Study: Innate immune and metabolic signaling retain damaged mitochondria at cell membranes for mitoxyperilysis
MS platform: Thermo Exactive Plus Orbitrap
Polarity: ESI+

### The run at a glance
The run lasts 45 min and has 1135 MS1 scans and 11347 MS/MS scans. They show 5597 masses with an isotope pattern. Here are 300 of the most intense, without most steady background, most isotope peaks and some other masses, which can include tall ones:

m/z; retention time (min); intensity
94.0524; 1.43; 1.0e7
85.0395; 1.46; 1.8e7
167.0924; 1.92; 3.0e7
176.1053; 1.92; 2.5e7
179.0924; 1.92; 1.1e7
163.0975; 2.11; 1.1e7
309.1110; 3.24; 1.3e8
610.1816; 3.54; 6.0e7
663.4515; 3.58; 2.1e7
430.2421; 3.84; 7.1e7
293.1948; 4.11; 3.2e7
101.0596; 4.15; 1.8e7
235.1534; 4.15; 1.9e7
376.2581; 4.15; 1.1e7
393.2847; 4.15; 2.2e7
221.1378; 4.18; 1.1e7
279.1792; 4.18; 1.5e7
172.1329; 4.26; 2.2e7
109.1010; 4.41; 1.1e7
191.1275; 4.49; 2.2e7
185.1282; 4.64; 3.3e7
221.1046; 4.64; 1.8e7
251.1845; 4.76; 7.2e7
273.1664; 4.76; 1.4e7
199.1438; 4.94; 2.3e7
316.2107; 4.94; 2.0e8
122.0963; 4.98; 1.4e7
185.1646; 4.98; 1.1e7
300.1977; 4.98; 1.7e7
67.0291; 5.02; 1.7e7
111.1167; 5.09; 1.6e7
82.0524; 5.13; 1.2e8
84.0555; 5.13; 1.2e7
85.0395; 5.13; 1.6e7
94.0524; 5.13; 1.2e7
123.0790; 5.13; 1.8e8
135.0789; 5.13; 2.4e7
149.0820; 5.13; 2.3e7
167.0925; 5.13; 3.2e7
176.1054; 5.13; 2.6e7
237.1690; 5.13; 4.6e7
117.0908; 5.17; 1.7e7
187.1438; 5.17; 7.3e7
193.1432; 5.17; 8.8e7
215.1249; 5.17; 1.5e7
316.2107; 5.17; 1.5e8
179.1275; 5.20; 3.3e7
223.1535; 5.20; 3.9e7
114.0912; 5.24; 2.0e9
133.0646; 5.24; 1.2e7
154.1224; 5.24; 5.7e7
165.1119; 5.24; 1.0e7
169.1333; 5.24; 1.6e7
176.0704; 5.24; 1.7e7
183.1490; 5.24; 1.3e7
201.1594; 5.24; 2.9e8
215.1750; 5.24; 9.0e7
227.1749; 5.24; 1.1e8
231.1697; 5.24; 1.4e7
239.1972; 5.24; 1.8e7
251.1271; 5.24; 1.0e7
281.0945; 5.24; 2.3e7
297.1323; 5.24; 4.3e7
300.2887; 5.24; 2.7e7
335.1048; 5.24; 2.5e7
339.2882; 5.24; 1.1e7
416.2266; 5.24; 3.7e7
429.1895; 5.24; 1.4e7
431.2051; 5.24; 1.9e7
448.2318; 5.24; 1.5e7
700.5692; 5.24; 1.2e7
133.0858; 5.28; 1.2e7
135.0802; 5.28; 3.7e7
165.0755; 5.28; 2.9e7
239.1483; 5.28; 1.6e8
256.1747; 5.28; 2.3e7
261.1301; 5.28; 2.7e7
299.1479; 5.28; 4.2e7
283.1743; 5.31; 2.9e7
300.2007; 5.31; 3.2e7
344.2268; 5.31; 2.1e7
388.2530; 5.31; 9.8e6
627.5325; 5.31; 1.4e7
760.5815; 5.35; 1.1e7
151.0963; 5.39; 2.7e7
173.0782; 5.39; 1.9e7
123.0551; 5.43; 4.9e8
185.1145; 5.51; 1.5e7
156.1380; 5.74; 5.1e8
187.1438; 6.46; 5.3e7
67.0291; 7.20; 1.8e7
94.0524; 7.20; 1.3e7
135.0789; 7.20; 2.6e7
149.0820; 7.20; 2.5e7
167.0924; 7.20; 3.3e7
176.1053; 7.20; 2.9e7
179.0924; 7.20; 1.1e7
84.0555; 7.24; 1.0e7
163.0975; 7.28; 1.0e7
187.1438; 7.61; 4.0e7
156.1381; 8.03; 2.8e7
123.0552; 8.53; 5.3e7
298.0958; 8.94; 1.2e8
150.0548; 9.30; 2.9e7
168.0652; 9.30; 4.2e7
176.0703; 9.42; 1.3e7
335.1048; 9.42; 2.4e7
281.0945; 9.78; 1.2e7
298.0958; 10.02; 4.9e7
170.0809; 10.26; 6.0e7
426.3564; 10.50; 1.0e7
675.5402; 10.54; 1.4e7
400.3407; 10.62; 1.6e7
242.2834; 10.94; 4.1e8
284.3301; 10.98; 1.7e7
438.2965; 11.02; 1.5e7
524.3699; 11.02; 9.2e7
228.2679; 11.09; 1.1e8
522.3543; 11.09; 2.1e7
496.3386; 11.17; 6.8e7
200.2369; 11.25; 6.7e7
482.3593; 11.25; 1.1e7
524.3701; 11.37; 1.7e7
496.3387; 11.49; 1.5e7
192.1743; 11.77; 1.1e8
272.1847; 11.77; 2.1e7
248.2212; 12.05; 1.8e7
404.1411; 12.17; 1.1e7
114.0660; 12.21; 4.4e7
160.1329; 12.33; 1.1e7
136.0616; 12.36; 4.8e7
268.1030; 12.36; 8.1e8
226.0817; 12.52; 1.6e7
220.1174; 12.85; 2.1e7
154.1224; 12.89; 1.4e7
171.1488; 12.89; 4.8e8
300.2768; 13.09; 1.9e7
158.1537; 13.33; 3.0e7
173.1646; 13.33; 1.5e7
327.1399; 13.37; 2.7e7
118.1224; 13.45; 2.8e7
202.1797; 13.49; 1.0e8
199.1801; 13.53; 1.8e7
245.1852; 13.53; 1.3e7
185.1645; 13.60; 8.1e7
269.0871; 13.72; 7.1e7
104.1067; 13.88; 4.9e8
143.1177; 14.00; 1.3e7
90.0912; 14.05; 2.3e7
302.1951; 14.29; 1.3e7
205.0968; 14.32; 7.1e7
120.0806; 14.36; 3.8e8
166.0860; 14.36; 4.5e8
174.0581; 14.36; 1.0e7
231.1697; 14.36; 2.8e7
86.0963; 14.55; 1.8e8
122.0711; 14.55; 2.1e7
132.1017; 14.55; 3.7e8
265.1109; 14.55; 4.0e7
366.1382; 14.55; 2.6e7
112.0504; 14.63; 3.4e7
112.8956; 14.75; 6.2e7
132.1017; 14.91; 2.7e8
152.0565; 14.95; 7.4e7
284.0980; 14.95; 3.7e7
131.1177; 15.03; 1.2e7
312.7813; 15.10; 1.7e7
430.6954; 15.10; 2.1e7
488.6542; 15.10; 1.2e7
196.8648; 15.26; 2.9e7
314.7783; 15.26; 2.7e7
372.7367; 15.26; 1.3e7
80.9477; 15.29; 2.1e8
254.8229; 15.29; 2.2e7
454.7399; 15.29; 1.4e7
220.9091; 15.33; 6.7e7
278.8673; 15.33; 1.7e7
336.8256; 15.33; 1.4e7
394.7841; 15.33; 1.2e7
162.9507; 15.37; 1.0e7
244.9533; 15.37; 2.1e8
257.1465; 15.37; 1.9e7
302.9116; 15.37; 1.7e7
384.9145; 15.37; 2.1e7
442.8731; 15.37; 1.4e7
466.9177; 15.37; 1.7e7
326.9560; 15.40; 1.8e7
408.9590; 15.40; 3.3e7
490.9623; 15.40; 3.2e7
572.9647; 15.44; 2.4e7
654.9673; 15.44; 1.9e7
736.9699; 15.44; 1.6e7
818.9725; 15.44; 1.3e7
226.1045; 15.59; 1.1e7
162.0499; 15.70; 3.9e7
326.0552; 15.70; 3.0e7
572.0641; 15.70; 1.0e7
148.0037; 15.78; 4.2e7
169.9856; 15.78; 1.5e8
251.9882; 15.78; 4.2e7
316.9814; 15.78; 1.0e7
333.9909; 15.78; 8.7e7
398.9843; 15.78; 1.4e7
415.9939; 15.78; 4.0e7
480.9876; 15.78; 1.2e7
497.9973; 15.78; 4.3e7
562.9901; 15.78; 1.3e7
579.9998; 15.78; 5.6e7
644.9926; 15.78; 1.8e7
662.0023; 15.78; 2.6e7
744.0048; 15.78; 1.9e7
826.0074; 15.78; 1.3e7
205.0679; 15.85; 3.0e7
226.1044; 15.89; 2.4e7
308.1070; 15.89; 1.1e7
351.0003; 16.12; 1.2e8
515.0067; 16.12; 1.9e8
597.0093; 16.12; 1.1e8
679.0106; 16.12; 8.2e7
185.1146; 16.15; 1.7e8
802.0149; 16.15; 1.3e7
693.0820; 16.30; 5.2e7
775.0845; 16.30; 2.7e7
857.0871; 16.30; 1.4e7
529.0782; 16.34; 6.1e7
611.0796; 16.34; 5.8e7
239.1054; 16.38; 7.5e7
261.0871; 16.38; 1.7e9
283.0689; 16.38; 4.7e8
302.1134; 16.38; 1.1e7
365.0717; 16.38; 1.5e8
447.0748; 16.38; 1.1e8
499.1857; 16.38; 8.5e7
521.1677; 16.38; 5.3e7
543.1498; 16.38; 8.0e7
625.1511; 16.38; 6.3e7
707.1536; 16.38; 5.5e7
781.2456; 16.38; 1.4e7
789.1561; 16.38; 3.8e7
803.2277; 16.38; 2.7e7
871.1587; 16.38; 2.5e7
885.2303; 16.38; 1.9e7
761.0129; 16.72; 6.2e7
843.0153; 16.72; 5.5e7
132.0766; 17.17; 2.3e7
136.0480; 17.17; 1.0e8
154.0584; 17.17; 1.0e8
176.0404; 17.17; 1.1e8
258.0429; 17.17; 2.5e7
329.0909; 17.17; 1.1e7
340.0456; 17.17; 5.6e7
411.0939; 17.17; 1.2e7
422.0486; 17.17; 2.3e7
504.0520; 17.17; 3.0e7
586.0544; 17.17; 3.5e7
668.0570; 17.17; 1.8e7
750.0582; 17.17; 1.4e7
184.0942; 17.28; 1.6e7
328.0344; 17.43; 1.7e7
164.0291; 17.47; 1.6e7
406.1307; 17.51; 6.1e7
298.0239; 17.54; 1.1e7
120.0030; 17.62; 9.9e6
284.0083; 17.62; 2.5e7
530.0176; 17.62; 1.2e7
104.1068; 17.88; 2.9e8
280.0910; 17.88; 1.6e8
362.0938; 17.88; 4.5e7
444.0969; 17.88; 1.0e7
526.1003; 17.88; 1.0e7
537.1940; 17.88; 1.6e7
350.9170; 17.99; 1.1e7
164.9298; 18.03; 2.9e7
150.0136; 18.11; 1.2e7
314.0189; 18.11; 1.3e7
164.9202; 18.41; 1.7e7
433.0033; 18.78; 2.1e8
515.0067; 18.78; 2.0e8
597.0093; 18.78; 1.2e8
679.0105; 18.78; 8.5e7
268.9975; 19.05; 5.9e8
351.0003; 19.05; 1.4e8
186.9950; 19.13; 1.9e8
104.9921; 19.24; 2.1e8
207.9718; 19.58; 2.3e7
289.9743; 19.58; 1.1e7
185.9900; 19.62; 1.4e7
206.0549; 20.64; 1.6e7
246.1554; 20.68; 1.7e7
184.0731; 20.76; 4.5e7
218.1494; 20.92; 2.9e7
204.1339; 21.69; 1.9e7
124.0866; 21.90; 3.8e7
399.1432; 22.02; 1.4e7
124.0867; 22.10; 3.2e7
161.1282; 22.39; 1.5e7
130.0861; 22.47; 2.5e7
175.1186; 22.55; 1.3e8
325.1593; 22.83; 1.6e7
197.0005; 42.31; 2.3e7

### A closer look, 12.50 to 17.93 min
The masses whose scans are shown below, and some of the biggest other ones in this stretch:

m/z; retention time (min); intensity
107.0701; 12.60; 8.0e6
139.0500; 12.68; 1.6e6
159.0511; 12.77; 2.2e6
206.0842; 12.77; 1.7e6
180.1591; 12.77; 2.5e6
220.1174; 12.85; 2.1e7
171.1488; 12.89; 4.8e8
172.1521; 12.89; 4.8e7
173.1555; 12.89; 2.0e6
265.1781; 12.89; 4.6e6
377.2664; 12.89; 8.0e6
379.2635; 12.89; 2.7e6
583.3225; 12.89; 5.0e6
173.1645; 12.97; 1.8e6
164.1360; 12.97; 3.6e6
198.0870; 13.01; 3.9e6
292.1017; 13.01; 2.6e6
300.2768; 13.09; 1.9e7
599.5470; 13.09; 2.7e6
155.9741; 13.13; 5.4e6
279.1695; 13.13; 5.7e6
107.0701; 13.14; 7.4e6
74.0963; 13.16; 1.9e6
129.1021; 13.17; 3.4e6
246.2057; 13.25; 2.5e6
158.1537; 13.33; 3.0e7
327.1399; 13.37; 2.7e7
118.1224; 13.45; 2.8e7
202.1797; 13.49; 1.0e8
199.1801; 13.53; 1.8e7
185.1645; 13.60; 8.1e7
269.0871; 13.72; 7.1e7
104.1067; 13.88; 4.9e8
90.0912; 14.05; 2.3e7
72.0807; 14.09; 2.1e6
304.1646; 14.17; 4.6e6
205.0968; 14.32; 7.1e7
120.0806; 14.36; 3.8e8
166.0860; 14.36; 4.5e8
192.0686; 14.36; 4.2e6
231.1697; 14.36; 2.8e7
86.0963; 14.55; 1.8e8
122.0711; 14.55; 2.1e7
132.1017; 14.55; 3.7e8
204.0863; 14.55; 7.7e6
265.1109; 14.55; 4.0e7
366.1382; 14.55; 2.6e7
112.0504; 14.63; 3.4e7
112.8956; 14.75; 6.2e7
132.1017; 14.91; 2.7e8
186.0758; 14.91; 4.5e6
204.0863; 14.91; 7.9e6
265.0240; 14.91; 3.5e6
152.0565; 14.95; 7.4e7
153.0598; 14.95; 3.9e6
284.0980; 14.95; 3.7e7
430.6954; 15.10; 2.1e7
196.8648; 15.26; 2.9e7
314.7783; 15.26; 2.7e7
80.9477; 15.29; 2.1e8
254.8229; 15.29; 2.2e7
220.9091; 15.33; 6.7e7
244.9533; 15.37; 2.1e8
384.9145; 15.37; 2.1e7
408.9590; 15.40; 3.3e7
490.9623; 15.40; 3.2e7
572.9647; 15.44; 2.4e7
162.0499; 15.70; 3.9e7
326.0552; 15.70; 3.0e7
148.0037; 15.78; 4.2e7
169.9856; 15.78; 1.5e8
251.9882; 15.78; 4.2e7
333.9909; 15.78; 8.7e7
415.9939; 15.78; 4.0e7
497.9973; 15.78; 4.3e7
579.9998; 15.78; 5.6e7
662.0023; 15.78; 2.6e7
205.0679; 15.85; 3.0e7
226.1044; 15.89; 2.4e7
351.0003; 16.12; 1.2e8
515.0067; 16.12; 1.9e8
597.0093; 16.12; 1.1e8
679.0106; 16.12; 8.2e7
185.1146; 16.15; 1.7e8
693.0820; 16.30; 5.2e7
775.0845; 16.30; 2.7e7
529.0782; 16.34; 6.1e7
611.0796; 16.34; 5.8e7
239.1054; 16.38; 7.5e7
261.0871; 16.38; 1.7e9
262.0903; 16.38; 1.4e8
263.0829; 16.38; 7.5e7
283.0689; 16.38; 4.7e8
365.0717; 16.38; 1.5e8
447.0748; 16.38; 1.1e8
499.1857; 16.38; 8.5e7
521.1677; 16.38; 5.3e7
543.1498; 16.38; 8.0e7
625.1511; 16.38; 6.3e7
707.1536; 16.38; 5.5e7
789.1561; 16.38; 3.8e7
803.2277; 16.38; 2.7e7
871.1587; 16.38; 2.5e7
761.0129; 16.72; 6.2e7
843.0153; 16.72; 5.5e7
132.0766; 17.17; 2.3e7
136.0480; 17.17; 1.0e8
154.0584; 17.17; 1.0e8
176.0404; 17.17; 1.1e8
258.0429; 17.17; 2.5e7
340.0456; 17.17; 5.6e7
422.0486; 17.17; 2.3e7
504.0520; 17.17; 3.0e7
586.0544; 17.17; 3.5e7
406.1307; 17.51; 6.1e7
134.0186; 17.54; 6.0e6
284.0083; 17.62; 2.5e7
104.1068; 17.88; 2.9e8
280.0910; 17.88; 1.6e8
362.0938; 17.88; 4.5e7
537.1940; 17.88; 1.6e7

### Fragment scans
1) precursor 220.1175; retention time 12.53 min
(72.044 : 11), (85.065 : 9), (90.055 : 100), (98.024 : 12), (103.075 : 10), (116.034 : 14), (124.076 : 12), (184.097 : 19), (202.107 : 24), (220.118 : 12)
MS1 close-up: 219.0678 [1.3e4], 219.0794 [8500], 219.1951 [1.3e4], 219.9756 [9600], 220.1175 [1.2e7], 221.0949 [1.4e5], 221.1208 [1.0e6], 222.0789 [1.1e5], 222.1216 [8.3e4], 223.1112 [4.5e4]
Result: pantothenic acid, C9H17NO5, [M+H]+, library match (level 2). SMILES CC(C)(CO)C(O)C(=O)NCCC(=O)O. (Organooxygen compounds).
Peak assignments:
- 220.118 C9H18NO5+ (precursor)
- 202.107 C9H16NO4+ (loss of H2O)
- 184.097 C9H14NO3+ (loss of 2 H2O)
- 124.076 C7H10NO+
- 116.034 C4H6NO3+
- 103.075 C5H11O2+
- 98.024 C4H4NO2+
- 90.055 C3H8NO2+
- 85.065 C5H9O+
- 72.044 C3H6NO+

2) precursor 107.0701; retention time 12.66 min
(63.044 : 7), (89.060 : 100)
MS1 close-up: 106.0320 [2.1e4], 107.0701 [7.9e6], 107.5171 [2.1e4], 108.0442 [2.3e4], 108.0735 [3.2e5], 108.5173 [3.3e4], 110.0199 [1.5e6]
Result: The ion is C4H11O3+. Estimated probability 1.00.
Possible structures for C4H10O3 [M+H]+ (probability):
- Diethylene glycol, OCCOCCO, p=9%
- 1,2,4-Butanetriol, OCCC(O)CO, p=4%
- other, p=87%
Peak assignments:
- 89.060 C4H9O2+ (loss of H2O)
- 63.044 C2H7O2+ (loss of C2H4O)

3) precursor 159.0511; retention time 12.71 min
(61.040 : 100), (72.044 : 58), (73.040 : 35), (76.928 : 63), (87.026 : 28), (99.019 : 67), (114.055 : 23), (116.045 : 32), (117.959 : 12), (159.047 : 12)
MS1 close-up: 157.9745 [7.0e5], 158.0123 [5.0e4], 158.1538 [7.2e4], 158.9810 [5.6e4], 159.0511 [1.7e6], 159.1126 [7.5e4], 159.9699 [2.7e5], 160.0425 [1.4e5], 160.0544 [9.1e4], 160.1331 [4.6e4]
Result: [M+H]+ of C4H6N4O3; best candidate, uncertain: Allantoin, NC(=O)NC1N=C(O)N=C1O. Estimated probability 0.51.
Possible structures for C4H6N4O3 [M+H]+ (probability):
- Allantoin, NC(=O)NC1N=C(O)N=C1O, p=51%
- (5-hydroxy-2-oxo-1H-imidazol-3-yl)urea, NC(=O)Nn1cc(O)[nH]c1=O, p=4%
- 1-carbamoyl-3-(methylidenecarbamoyl)urea, C=NC(=O)NC(=O)NC(N)=O, p=4%
- 6-amino-5-nitroso-1,3-diazinane-2,4-dione, NC1NC(=O)NC(=O)C1N=O, p=3%
- other, p=38%
Peak assignments:
- 116.045 C3H6N3O2+ (loss of HNCO)
- 99.019 C3H3N2O2+ (loss of CH4N2O)
- 73.040 C2H5N2O+ (loss of C2H2N2O2)
- 72.044 C3H6NO+ (loss of CHN3O2)

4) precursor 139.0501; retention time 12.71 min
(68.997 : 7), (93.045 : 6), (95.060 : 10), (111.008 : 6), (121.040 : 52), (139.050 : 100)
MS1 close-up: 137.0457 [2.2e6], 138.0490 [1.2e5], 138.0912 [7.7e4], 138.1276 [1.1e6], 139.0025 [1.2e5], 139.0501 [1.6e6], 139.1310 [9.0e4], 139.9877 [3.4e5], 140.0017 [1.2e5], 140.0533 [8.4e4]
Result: The ion is C6H7N2O2+. Estimated probability 1.00.
Peak assignments:
- 139.050 C6H7N2O2+ (precursor)
- 121.040 C6H5N2O+ (loss of H2O)
- 95.060 C5H7N2+ (loss of CO2)
- 93.045 C5H5N2+ (loss of CH2O2)
- 68.997 C3HO2+ (loss of C3H6N2)

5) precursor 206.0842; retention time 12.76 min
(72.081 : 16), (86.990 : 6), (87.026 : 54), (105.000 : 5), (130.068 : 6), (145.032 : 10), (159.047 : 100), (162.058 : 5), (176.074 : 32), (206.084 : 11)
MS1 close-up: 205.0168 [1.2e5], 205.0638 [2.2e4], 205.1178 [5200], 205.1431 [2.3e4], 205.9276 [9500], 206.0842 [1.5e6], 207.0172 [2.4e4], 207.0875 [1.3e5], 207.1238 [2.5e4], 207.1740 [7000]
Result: Likely formula C8H15NO3S ([M+H]+, ion C8H16NO3S+). Estimated probability 0.86.
Possible structures for C8H15NO3S [M+H]+ (probability):
- CC(C)(CO)C1NC(C(=O)O)CS1 (in silico), p=13%
- other, p=87%
Peak assignments:
- 206.084 C8H16NO3S+ (precursor)
- 176.074 C7H14NO2S+ (loss of CH2O)
- 162.058 C6H12NO2S+ (loss of C2H4O)
- 159.047 C7H11O2S+ (loss of CH5NO)
- 145.032 C6H9O2S+ (loss of C2H7NO)
- 130.068 C6H12NS+ (loss of C2H4O3)
- 105.000 C3H5O2S+
- 87.026 C4H7S+
- 86.990 C3H3OS+
- 72.081 C4H10N+

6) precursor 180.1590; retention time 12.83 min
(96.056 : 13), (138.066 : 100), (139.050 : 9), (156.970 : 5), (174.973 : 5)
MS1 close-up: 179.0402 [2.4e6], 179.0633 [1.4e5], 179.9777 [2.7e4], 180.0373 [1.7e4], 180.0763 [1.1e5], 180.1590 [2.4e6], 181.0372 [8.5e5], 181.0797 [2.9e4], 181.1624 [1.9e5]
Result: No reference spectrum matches. No confident formula.

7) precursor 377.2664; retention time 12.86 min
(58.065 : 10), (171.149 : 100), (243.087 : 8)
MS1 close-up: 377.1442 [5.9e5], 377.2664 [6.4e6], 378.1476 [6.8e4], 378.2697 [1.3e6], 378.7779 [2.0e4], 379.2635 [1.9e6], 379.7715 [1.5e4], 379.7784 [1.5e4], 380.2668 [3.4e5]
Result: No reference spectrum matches. Ranked ion formulas (unconfirmed): C18H38ClN4O2+, score 0.29. Small ions: 171.149 C9H19N2O+, 58.065 C3H8N+.

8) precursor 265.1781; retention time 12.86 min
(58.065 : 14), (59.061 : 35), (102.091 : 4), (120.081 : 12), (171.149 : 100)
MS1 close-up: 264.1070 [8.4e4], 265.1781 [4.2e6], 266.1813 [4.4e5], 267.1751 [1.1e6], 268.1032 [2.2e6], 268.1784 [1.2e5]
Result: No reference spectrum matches. No confident formula. Small ions: 171.149 C9H19N2O+, 59.061 C2H7N2+, 58.065 C3H8N+.

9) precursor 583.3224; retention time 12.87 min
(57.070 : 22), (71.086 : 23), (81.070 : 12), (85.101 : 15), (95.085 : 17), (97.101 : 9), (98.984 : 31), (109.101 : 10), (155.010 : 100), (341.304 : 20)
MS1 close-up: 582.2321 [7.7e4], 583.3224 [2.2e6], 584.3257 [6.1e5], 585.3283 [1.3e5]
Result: Probably LPI 18:0, C27H53O12P, as [M+H-H2O]+. Estimated probability 0.84.
Peak assignments:
- 341.304 C21H41O3+
- 155.010 C3H8O5P+
- 109.101 C8H13+
- 98.984 H4O4P+
- 97.101 C7H13+
- 95.085 C7H11+
- 85.101 C6H13+
- 81.070 C6H9+
- 71.086 C5H11+
- 57.070 C4H9+

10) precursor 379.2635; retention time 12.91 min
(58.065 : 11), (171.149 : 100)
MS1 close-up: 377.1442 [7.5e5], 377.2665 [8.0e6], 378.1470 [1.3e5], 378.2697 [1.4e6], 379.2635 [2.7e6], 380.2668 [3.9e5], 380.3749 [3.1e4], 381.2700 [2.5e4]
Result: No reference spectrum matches. No confident formula. Small ions: 171.149 C9H19N2O+, 58.065 C3H8N+.

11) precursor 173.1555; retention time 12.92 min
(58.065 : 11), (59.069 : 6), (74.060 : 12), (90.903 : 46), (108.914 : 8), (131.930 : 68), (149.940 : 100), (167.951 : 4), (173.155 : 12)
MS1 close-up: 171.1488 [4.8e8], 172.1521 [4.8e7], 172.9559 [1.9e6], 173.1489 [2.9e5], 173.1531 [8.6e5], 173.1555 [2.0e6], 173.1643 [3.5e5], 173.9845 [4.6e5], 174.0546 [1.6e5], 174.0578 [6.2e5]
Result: Ion formula probably C9H19N2O+. What was isolated is the M+2 isotope of that ion. The spectrum may be mixed.

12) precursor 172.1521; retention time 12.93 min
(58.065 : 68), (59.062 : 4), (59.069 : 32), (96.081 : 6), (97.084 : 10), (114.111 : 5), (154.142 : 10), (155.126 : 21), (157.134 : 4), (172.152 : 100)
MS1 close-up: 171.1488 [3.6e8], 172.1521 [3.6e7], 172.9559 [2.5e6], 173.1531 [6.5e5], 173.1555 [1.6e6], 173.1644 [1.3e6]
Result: The ion is C9H19N2O+. What was isolated is the M+1 isotope of that ion.

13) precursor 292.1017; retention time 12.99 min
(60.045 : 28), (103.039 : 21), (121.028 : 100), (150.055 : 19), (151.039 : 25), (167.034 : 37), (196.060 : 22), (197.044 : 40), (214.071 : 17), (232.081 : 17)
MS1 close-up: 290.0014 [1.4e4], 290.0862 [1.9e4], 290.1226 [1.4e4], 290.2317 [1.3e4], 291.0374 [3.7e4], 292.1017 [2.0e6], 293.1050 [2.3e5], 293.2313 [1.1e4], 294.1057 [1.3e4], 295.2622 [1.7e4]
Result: C11H19NO9, seen as [M+H-H2O]+. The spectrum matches N-acetylneuraminate, CC(O)=NC1C(O)CC(O)(C(=O)O)OC1C(O)C(O)CO (MSI level 2).
Peak assignments:
- 232.081 C9H14NO6+ (loss of C2H4O2)
- 214.071 C9H12NO5+ (loss of C2H6O3)
- 197.044 C9H9O5+
- 196.060 C9H10NO4+
- 167.034 C8H7O4+
- 151.039 C8H7O3+
- 150.055 C8H8NO2+
- 121.028 C7H5O2+
- 103.039 C4H7O3+
- 60.045 C2H6NO+

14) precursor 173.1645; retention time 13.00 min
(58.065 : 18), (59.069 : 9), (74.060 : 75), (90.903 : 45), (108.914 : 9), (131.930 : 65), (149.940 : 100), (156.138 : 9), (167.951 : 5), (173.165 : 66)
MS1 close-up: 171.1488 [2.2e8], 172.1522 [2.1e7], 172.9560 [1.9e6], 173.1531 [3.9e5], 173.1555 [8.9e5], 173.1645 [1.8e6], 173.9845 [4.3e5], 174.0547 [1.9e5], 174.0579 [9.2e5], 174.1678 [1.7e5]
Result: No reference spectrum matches. No confident formula. Small ions: 156.138 C9H18NO+, 74.060 C3H8NO+, 58.065 C3H8N+. The spectrum may be mixed.

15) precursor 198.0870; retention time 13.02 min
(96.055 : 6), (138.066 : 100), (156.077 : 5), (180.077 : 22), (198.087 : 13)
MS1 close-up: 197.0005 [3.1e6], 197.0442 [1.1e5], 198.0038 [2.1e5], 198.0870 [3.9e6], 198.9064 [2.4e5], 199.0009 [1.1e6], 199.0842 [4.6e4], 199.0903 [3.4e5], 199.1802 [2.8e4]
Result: Likely formula C8H11N3O3 ([M+H]+, ion C8H12N3O3+). Estimated probability 0.98.
Possible structures for C8H11N3O3 [M+H]+ (probability):
- 3-(2-acetamido-1H-imidazol-5-yl)propanoic acid, CC(=O)Nc1ncc(CCC(=O)O)[nH]1, p=49%
- other, p=51%
Peak assignments:
- 198.087 C8H12N3O3+ (precursor)
- 180.077 C8H10N3O2+ (loss of H2O)
- 156.077 C6H10N3O2+ (loss of C2H2O)
- 138.066 C6H8N3O+ (loss of C2H4O2)
- 96.055 C4H6N3+

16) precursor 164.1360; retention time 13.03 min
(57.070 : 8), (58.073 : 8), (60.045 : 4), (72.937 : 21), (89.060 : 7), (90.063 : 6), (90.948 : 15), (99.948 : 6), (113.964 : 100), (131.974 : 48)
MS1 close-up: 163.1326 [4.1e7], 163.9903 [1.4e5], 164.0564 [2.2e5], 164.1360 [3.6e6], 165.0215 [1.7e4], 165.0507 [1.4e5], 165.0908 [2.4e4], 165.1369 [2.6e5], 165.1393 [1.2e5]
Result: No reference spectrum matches. No confident formula.

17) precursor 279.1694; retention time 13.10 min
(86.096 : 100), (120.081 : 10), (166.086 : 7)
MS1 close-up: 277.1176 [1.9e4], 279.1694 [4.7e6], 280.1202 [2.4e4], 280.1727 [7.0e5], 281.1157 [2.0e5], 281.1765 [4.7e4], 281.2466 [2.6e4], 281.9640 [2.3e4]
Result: Tentatively H-Leu-Phe-OH, CC(C)CC(N)C(=O)NC(Cc1ccccc1)C(=O)O or a related isomer (C15H22N2O3, [M+H]+). Estimated probability 0.53. Likely class: Carboxylic acids and derivatives.
Peak assignments:
- 166.086 C9H12NO2+
- 120.081 C8H10N+
- 86.096 C5H12N+

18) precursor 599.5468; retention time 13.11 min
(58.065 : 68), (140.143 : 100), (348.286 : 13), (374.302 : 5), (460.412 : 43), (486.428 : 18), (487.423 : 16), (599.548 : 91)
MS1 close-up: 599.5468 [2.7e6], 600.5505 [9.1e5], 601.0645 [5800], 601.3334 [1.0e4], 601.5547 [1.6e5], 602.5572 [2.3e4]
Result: Ion formula probably C35H67N8+. Estimated probability 0.70.
Possible structures for C35H66N8 [M+H]+ (probability):
- CC(C)(C)CC(C)(C)Nc1nc2nc(n1)N(C1CC(C)(C)NC(C)(C)C1)CCCCCCN2C1CC(C)(C)NC(C)(C)C1, p=16%
- Cc1nc(NC2CCCCC2)nc(N(CCCCCCN(C)C2CC(C)(C)NC(C)(C)C2)C2CC(C)(C)NC(C)(C)C2)n1, p=10%
- other, p=74%
Peak assignments:
- 599.548 C35H67N8+ (precursor)
- 487.423 C27H51N8+
- 486.428 C28H52N7+
- 460.412 C26H50N7+
- 374.302 C20H36N7+
- 348.286 C18H34N7+
- 140.143 C9H18N+
- 58.065 C3H8N+

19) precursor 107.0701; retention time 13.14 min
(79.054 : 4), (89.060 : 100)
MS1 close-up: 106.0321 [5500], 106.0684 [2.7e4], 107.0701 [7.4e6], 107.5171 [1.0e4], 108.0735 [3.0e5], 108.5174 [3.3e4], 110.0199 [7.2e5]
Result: Tentatively Diethylene glycol, OCCOCCO or a related isomer (C4H10O3, [M+H]+). Estimated probability 0.52. Likely class: Organooxygen compounds.
Possible structures for C4H10O3 [M+H]+ (probability):
- Diethylene glycol, OCCOCCO, p=47%
- other, p=53%
Peak assignments:
- 89.060 C4H9O2+ (loss of H2O)

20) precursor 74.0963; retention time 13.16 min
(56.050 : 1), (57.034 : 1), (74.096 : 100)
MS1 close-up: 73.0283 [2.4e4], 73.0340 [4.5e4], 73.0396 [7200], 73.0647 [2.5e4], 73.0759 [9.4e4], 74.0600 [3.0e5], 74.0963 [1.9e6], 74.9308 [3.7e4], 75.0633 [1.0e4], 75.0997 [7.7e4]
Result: The ion is C4H12N+.

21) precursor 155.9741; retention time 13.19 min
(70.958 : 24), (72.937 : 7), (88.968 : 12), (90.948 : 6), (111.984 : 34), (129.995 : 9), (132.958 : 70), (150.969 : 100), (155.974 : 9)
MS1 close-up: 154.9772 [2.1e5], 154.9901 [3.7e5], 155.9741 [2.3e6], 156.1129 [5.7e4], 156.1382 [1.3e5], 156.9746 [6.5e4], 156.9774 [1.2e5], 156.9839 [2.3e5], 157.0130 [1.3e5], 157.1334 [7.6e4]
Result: Likely inorganic or metal-containing ion. Estimated probability 0.80.

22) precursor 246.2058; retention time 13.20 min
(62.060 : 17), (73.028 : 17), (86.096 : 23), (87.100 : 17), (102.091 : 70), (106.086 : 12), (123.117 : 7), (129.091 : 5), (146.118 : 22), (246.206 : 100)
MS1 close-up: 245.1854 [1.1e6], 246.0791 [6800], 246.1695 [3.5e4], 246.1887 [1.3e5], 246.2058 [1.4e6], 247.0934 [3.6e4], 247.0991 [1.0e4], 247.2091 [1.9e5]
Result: Ion formula probably C13H28NO3+. Estimated probability 0.81.
Possible structures for C13H27NO3 [M+H]+ (probability):
- CC1(C)CC(O)CC(C)(C)N1CCOCCO (in silico), p=7%
- CC(C)(O)CON1C(C)(C)CC(O)CC1(C)C, p=4%
- other, p=89%
Peak assignments:
- 246.206 C13H28NO3+ (precursor)
- 146.118 C7H16NO2+
- 129.091 C7H13O2+
- 123.117 C9H15+
- 106.086 C4H12NO2+
- 102.091 C5H12NO+
- 86.096 C5H12N+
- 73.028 C3H5O2+
- 62.060 C2H8NO+

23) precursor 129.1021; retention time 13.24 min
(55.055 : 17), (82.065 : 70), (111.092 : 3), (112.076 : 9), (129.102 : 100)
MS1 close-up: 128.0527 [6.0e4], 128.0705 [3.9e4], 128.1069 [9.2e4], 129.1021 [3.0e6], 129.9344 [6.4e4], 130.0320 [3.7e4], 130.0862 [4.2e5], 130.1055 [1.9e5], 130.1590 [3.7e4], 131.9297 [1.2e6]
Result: The ion is C6H13N2O+. Estimated probability 0.99.
Peak assignments:
- 129.102 C6H13N2O+ (precursor)
- 112.076 C6H10NO+ (loss of NH3)
- 111.092 C6H11N2+ (loss of H2O)
- 82.065 C5H8N+ (loss of CH5NO)
- 55.055 C4H7+ (loss of C2H6N2O)

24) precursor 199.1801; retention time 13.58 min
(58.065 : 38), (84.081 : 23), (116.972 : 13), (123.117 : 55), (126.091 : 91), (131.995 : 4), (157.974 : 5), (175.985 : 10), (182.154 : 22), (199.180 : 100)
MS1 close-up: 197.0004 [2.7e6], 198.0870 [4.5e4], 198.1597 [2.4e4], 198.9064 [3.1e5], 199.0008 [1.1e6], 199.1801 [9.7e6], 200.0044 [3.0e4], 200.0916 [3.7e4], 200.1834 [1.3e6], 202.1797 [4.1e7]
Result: Likely N-(2,2,6,6-tetramethylpiperidin-4-yl)acetamide, CC(=O)NC1CC(C)(C)NC(C)(C)C1 (C11H22N2O, [M+H]+). Estimated probability 0.74. Likely class: Piperidines.
Possible structures for C11H22N2O [M+H]+ (probability):
- N-(2,2,6,6-tetramethylpiperidin-4-yl)acetamide, CC(=O)NC1CC(C)(C)NC(C)(C)C1, p=74%
- other, p=26%
Peak assignments:
- 199.180 C11H23N2O+ (precursor)
- 182.154 C11H20NO+ (loss of NH3)
- 126.091 C7H12NO+ (loss of C4H11N)
- 123.117 C9H15+ (loss of C2H8N2O)
- 84.081 C5H10N+ tetrahydropyridinium (piperidine type)
- 58.065 C3H8N+

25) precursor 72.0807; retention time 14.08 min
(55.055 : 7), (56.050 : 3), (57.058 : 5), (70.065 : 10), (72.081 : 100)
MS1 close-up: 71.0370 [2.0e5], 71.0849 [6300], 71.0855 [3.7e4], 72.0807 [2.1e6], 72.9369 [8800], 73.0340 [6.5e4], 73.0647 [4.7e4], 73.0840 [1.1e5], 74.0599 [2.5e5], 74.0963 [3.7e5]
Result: The ion is C4H10N+. Possibly formed in the source. Estimated probability 1.00.
Peak assignments:
- 72.081 C4H10N+ (precursor)
- 56.050 C3H6N+ (loss of CH4)
- 55.055 C4H7+ (loss of NH3)

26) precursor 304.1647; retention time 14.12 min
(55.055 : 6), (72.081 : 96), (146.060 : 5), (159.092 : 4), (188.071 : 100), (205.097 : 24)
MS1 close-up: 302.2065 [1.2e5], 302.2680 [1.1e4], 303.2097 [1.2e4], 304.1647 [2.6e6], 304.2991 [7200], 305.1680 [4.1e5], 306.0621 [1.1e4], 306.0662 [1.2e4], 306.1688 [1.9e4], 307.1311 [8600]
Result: Val-trp, C16H21N3O3, [M+H]+, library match (level 2). SMILES CC(C)C(N)C(=O)NC(Cc1c[nH]c2ccccc12)C(=O)O Regioisomers cannot be ruled out by MS2. Class: Carboxylic acids and derivatives.
Peak assignments:
- 205.097 C11H13N2O2+ (loss of C5H9NO)
- 188.071 C11H10NO2+
- 159.092 C10H11N2+ tryptophan immonium
- 146.060 C9H8NO+
- 72.081 C4H10N+ valine immonium
- 55.055 C4H7+

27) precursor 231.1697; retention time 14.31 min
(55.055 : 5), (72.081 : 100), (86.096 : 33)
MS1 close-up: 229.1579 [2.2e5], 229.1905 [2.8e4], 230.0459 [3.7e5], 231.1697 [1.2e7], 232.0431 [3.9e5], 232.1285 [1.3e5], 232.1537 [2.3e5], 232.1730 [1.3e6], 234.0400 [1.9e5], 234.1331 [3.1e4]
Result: Likely formula C11H22N2O3 ([M+H]+, ion C11H23N2O3+). Estimated probability 1.00. Likely class: Carboxylic acids and derivatives.
Possible structures for C11H22N2O3 [M+H]+ (probability):
- Valylleucine, CC(C)CC(NC(=O)C(N)C(C)C)C(=O)O, p=8%
- ValylIsoleucine, CCC(C)C(NC(=O)C(N)C(C)C)C(=O)O, p=5%
- other, p=87%
Peak assignments:
- 86.096 C5H12N+
- 72.081 C4H10N+
- 55.055 C4H7+

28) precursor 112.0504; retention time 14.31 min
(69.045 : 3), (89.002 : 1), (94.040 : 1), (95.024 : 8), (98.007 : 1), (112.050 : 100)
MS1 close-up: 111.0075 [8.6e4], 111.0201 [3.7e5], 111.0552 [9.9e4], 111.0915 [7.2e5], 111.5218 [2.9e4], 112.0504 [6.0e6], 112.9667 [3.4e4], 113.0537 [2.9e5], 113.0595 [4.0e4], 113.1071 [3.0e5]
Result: The ion is C4H6N3O+. Estimated probability 1.00. Likely class: Diazines.
Peak assignments:
- 112.050 C4H6N3O+ (precursor)
- 95.024 C4H3N2O+ (loss of NH3)
- 94.040 C4H4N3+ (loss of H2O)
- 69.045 C3H5N2+ (loss of HNCO)

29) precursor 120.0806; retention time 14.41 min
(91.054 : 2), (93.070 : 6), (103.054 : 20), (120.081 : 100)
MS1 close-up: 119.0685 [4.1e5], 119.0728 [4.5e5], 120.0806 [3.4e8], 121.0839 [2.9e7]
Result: The ion is C8H10N+. Possibly formed in the source. Estimated probability 1.00.
Peak assignments:
- 120.081 C8H10N+ (precursor)
- 103.054 C8H7+ (loss of NH3)
- 93.070 C7H9+ (loss of HCN)
- 91.054 C7H7+ (loss of CH3N)

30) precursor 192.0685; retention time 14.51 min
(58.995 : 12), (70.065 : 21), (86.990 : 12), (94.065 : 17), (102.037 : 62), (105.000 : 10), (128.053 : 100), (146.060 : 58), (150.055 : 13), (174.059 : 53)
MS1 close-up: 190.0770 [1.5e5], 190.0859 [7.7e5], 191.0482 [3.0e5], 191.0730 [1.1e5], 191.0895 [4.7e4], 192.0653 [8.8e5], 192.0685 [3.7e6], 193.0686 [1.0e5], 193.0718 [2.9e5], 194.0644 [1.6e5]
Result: Likely formula C7H13NO3S ([M+H]+, ion C7H14NO3S+). Estimated probability 0.94. Likely class: Carboxylic acids and derivatives.
Peak assignments:
- 174.059 C7H12NO2S+ (loss of H2O)
- 128.053 C6H10NS+ (loss of CH2O2 + H2O)
- 105.000 C3H5O2S+ (loss of C4H9NO)
- 102.037 C4H8NS+ (loss of C3H6O3)
- 94.065 C6H8N+
- 86.990 C3H3OS+
- 70.065 C4H8N+
- 58.995 C2H3S+

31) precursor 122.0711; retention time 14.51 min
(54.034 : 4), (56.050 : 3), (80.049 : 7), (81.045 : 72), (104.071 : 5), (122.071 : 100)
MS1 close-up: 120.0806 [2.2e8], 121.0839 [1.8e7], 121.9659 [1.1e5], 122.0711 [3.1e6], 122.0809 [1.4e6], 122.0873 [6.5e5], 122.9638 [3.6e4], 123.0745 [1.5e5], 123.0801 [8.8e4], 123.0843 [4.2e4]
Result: The ion is C6H8N3+. Estimated probability 1.00.
Peak assignments:
- 122.071 C6H8N3+ (precursor)
- 81.045 C4H5N2+ (loss of C2H3N)
- 80.049 C5H6N+ (loss of CH2N2)
- 56.050 C3H6N+ (loss of C3H2N2)
- 54.034 C3H4N+ (loss of C3H4N2)

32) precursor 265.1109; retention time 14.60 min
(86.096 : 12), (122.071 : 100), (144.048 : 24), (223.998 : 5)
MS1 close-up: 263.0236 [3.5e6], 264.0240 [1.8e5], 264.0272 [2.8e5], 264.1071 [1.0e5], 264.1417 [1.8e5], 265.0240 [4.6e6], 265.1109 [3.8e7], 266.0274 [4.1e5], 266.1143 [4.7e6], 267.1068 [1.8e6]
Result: The ion is C12H17N4OS+. Estimated probability 1.00. Likely class: Diazines.
Peak assignments:
- 144.048 C6H10NOS+
- 122.071 C6H8N3+
- 86.096 C5H12N+

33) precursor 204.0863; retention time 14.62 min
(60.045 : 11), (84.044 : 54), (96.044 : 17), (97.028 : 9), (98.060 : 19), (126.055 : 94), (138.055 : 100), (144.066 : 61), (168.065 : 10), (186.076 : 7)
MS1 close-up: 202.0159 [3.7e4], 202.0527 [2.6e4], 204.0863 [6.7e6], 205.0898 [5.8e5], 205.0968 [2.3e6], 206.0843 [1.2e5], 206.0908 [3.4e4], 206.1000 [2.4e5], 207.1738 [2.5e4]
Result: The ion is C8H14NO5+. Estimated probability 1.00. Likely class: Organooxygen compounds.
Peak assignments:
- 186.076 C8H12NO4+ (loss of H2O)
- 168.065 C8H10NO3+ (loss of 2 H2O)
- 144.066 C6H10NO3+ (loss of C2H4O2)
- 138.055 C7H8NO2+
- 126.055 C6H8NO2+ (loss of C2H6O3)
- 98.060 C5H8NO+
- 97.028 C5H5O2+
- 96.044 C5H6NO+
- 84.044 C4H6NO+
- 60.045 C2H6NO+

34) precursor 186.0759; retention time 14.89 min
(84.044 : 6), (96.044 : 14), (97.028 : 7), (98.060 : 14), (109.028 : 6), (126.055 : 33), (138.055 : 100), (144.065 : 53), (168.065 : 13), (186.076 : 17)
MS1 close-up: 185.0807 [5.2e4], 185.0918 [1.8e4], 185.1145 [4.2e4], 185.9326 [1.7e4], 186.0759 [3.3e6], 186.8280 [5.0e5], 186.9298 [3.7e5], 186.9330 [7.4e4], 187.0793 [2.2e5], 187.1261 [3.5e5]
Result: The ion is C8H12NO4+. Estimated probability 1.00.
Peak assignments:
- 186.076 C8H12NO4+ (precursor)
- 168.065 C8H10NO3+ (loss of H2O)
- 144.065 C6H10NO3+ (loss of C2H2O)
- 138.055 C7H8NO2+ (loss of CH4O2)
- 126.055 C6H8NO2+ (loss of C2H4O2)
- 109.028 C6H5O2+ (loss of C2H7NO2)
- 98.060 C5H8NO+ (loss of C3H4O3)
- 97.028 C5H5O2+ (loss of C3H7NO2)
- 96.044 C5H6NO+ (loss of C3H6O3)
- 84.044 C4H6NO+

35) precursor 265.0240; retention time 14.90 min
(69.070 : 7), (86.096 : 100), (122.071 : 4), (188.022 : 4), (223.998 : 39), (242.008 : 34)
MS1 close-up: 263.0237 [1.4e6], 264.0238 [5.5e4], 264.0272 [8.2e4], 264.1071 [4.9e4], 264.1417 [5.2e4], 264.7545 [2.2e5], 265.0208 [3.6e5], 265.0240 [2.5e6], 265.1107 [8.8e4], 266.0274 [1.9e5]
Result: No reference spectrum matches. No confident formula.

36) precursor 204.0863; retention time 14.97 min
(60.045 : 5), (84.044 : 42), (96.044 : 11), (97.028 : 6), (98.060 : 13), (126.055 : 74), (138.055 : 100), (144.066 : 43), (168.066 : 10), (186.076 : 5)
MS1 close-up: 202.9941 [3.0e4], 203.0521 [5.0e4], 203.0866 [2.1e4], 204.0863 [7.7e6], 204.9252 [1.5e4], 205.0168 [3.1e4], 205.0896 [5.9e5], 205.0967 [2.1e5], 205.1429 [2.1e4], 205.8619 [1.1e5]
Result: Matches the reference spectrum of N-acetylglucosamine. Formula C8H15NO6, ion [M+H-H2O]+, structure CC(O)=NC1C(O)OC(CO)C(O)C1O. The spectrum does not separate it from N-Acetyl-D-Mannosamine (CC(=O)NC(C=O)C(O)C(O)C(O)CO). Class: Organic oxygen compounds > Organooxygen compounds.
Peak assignments:
- 186.076 C8H12NO4+ (loss of H2O)
- 168.066 C8H10NO3+ (loss of 2 H2O)
- 144.066 C6H10NO3+ (loss of C2H4O2)
- 138.055 C7H8NO2+
- 126.055 C6H8NO2+ (loss of C2H6O3)
- 98.060 C5H8NO+
- 97.028 C5H5O2+
- 96.044 C5H6NO+
- 84.044 C4H6NO+
- 60.045 C2H6NO+

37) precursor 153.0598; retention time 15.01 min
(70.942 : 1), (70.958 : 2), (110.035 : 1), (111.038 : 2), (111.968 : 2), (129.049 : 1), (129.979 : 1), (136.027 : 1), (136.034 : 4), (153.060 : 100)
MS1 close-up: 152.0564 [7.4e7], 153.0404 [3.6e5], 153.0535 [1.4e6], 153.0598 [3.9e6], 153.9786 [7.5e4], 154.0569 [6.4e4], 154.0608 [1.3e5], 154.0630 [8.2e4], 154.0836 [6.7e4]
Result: The ion is C5H6N5O+. What was isolated is the M+1 isotope of that ion.

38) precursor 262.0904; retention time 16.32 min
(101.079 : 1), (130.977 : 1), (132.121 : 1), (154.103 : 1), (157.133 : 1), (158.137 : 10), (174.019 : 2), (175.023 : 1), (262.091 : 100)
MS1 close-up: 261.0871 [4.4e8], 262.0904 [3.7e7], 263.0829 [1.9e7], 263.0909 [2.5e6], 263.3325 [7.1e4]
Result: The ion is C8H18N2NaO4S+. What was isolated is the M+1 isotope of that ion.

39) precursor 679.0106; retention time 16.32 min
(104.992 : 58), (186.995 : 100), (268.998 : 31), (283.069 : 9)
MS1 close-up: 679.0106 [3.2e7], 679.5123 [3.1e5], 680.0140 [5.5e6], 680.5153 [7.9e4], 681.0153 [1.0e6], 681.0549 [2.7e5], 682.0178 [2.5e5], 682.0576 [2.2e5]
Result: Likely salt cluster ion: C16H24O16Na9+. Estimated probability 0.62.

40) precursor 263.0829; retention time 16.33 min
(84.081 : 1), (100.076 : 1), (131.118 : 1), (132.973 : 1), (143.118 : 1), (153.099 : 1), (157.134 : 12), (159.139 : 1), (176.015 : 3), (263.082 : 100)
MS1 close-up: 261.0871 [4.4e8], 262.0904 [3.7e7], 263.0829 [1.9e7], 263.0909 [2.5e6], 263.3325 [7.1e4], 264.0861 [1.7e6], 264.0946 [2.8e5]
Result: Likely 4-(2-Hydroxyethyl)-1-piperazineethanesulfonic acid, O=S(=O)(O)CCN1CCN(CCO)CC1 (C8H18N2O4S, [M+Na]+). What was isolated is the M+2 isotope of that ion. Estimated probability 0.73.

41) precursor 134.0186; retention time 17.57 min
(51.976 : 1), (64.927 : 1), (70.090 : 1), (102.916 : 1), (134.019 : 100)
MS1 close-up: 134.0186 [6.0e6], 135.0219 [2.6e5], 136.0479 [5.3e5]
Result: Likely inorganic or metal-containing ion. Estimated probability 0.65.

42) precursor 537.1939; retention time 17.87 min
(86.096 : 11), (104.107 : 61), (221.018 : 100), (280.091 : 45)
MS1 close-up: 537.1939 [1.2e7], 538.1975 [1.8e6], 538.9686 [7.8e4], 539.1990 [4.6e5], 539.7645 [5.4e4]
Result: The ion is C16H40N2NaO12P2+. Estimated probability 0.97. Likely class: Glycerophospholipids.
Peak assignments:
- 280.091 C8H20NNaO6P+
- 104.107 C5H14NO+
- 86.096 C5H12N+

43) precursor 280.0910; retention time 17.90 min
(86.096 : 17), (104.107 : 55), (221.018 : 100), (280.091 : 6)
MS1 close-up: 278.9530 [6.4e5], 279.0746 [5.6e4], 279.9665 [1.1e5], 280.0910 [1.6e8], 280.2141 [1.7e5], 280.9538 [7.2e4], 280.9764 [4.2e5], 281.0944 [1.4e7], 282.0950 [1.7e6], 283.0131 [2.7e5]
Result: C8H20NO6P, seen as [M+Na]+; assigned to Glycero-3-phosphocholine, C[N+](C)(C)CCOP(=O)([O-])OCC(O)CO. Estimated probability 0.98.
Possible structures for C8H20NO6P [M+Na]+ (probability):
- Glycero-3-phosphocholine, C[N+](C)(C)CCOP(=O)([O-])OCC(O)CO, p=98%
- other, p=2%
Peak assignments:
- 280.091 C8H20NNaO6P+ (precursor)
- 221.018 C5H11NaO6P+ (loss of C3H9N)
- 104.107 C5H14NO+ choline
- 86.096 C5H12N+

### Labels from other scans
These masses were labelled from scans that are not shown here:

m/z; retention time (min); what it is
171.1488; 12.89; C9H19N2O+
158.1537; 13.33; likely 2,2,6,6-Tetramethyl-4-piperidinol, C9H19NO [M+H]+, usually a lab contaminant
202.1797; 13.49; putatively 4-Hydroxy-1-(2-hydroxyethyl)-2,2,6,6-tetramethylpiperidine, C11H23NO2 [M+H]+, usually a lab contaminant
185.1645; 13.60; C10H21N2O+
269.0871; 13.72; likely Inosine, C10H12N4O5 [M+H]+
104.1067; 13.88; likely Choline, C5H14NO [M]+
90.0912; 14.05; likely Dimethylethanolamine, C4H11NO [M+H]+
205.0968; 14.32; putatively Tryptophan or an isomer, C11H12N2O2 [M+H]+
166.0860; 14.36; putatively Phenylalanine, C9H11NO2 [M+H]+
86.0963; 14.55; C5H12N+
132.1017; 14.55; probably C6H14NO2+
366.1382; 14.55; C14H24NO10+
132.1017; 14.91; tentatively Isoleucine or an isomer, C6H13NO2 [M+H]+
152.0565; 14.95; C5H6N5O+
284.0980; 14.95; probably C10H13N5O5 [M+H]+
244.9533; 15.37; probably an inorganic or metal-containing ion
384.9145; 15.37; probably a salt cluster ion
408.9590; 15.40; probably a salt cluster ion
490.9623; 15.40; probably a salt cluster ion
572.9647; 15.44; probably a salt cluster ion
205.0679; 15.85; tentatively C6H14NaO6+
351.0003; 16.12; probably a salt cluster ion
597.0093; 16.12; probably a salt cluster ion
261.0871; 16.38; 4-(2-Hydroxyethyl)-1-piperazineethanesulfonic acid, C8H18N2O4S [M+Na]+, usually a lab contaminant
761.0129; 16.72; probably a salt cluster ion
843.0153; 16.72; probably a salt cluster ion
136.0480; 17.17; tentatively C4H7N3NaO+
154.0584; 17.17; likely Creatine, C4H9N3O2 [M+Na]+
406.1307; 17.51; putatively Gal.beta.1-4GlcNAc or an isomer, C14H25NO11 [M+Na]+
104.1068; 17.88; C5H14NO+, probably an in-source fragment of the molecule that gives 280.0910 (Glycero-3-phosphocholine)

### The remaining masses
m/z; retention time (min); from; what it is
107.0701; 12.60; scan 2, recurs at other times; C4H11O3+ (perhaps background, or a peak's tail)
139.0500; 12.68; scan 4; C6H7N2O2+
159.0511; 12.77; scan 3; tentatively Allantoin, C4H6N4O3 [M+H]+
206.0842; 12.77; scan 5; probably C8H15NO3S [M+H]+
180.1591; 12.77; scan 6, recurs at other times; unassigned (perhaps background, or a peak's tail)
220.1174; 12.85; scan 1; putatively pantothenic acid, C9H17NO5 [M+H]+
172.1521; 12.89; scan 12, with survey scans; probably an isotope peak of 171.1488
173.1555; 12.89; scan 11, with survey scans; probably an isotope peak of 171.1488
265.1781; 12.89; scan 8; unassigned
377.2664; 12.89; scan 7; unassigned
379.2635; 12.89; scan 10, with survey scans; probably an isotope peak of 377.2664
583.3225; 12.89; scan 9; likely LPI 18:0, C27H53O12P [M+H-H2O]+
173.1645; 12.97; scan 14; unassigned
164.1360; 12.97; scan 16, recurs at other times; unassigned (perhaps background, or a peak's tail)
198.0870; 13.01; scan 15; probably C8H11N3O3 [M+H]+
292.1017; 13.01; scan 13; putatively N-acetylneuraminate, C11H19NO9 [M+H-H2O]+
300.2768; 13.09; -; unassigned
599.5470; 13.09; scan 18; tentatively C35H67N8+
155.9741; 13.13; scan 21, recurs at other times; probably an inorganic or metal-containing ion (perhaps background, or a peak's tail)
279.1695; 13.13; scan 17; tentatively H-Leu-Phe-OH or an isomer, C15H22N2O3 [M+H]+
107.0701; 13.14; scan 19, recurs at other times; tentatively Diethylene glycol or an isomer, C4H10O3 [M+H]+, usually a lab contaminant (perhaps background, or a peak's tail)
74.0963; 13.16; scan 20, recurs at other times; probably C4H12N+ (perhaps background, or a peak's tail)
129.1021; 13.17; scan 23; C6H13N2O+
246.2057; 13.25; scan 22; tentatively C13H28NO3+
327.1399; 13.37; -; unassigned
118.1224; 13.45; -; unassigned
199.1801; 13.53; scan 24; likely N-(2,2,6,6-tetramethylpiperidin-4-yl)acetamide, C11H22N2O [M+H]+, usually a lab contaminant
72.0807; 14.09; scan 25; C4H10N+
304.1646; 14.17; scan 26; putatively Val-trp, C16H21N3O3 [M+H]+
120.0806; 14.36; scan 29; C8H10N+
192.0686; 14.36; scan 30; probably C7H13NO3S [M+H]+
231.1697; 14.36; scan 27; probably C11H22N2O3 [M+H]+
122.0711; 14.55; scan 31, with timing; C6H8N3+, probably an in-source fragment of the molecule that gives 265.1109 (C12H17N4OS+)
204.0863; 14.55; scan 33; C8H14NO5+
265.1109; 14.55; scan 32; C12H17N4OS+
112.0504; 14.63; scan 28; C4H6N3O+
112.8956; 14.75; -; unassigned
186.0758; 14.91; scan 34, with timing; probably [M+H-2H2O]+ of the molecule that gives 204.0863 (putatively N-acetylglucosamine or an isomer)
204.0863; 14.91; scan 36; putatively N-acetylglucosamine or an isomer, C8H15NO6 [M+H-H2O]+
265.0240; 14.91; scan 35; unassigned
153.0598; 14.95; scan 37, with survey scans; probably an isotope peak of 152.0565
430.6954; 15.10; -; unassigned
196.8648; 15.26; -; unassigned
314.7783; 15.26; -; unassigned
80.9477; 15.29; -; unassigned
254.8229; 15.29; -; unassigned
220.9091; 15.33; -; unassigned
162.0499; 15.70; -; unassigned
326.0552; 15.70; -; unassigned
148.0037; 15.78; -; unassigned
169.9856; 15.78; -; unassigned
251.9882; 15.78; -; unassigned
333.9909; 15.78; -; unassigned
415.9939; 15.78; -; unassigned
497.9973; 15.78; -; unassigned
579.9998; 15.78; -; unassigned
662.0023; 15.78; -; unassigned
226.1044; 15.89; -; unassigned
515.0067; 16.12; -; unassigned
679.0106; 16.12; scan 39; probably a salt cluster ion
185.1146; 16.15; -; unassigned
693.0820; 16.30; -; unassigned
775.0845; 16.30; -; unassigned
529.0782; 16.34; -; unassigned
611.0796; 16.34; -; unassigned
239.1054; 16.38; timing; probably [M+H]+ of the molecule that gives 261.0871 (C8H18N2O4S), usually a lab contaminant
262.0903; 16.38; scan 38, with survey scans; probably an isotope peak of 261.0871
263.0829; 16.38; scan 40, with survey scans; probably an isotope peak of 261.0871
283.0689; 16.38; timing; probably [M+2Na-H]+ of the molecule that gives 261.0871 (C8H18N2O4S), usually a lab contaminant
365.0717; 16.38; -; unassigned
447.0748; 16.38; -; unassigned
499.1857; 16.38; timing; probably [2M+Na]+ of the molecule that gives 261.0871 (C8H18N2O4S), usually a lab contaminant
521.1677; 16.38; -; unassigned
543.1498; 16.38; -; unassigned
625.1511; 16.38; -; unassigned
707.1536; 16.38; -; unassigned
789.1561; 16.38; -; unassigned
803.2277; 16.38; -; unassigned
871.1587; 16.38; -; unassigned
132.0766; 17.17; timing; probably [M+H]+ of the molecule that gives 154.0584 (likely Creatine)
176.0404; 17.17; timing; probably [M+2Na-H]+ of the molecule that gives 154.0584 (likely Creatine)
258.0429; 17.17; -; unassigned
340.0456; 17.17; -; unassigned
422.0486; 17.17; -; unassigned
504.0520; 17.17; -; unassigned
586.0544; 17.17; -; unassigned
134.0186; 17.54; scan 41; probably an inorganic or metal-containing ion
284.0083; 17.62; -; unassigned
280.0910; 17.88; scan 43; Glycero-3-phosphocholine, C8H20NO6P [M+Na]+
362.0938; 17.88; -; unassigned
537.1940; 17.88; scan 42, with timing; probably [2M+Na]+ of the molecule that gives 280.0910 (Glycero-3-phosphocholine)

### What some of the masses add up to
- At 14.91 min, 2 masses probably come from one molecule, putatively N-acetylglucosamine or an isomer (C8H15NO6): 204.0863 [M+H-H2O]+ and 186.0758 [M+H-2H2O]+.
- At 16.38 min, 4 masses probably come from one molecule, 4-(2-Hydroxyethyl)-1-piperazineethanesulfonic acid (C8H18N2O4S), usually a lab contaminant: 261.0871 [M+Na]+, 239.1054 [M+H]+, 283.0689 [M+2Na-H]+ and 499.1857 [2M+Na]+.
- At 17.17 min, 3 masses probably come from one molecule, likely Creatine (C4H9N3O2): 154.0584 [M+Na]+, 132.0766 [M+H]+ and 176.0404 [M+2Na-H]+.
- At 17.88 min, 3 masses probably come from one molecule, Glycero-3-phosphocholine (C8H20NO6P): 280.0910 [M+Na]+, 537.1940 [2M+Na]+ and 104.1068 fragment.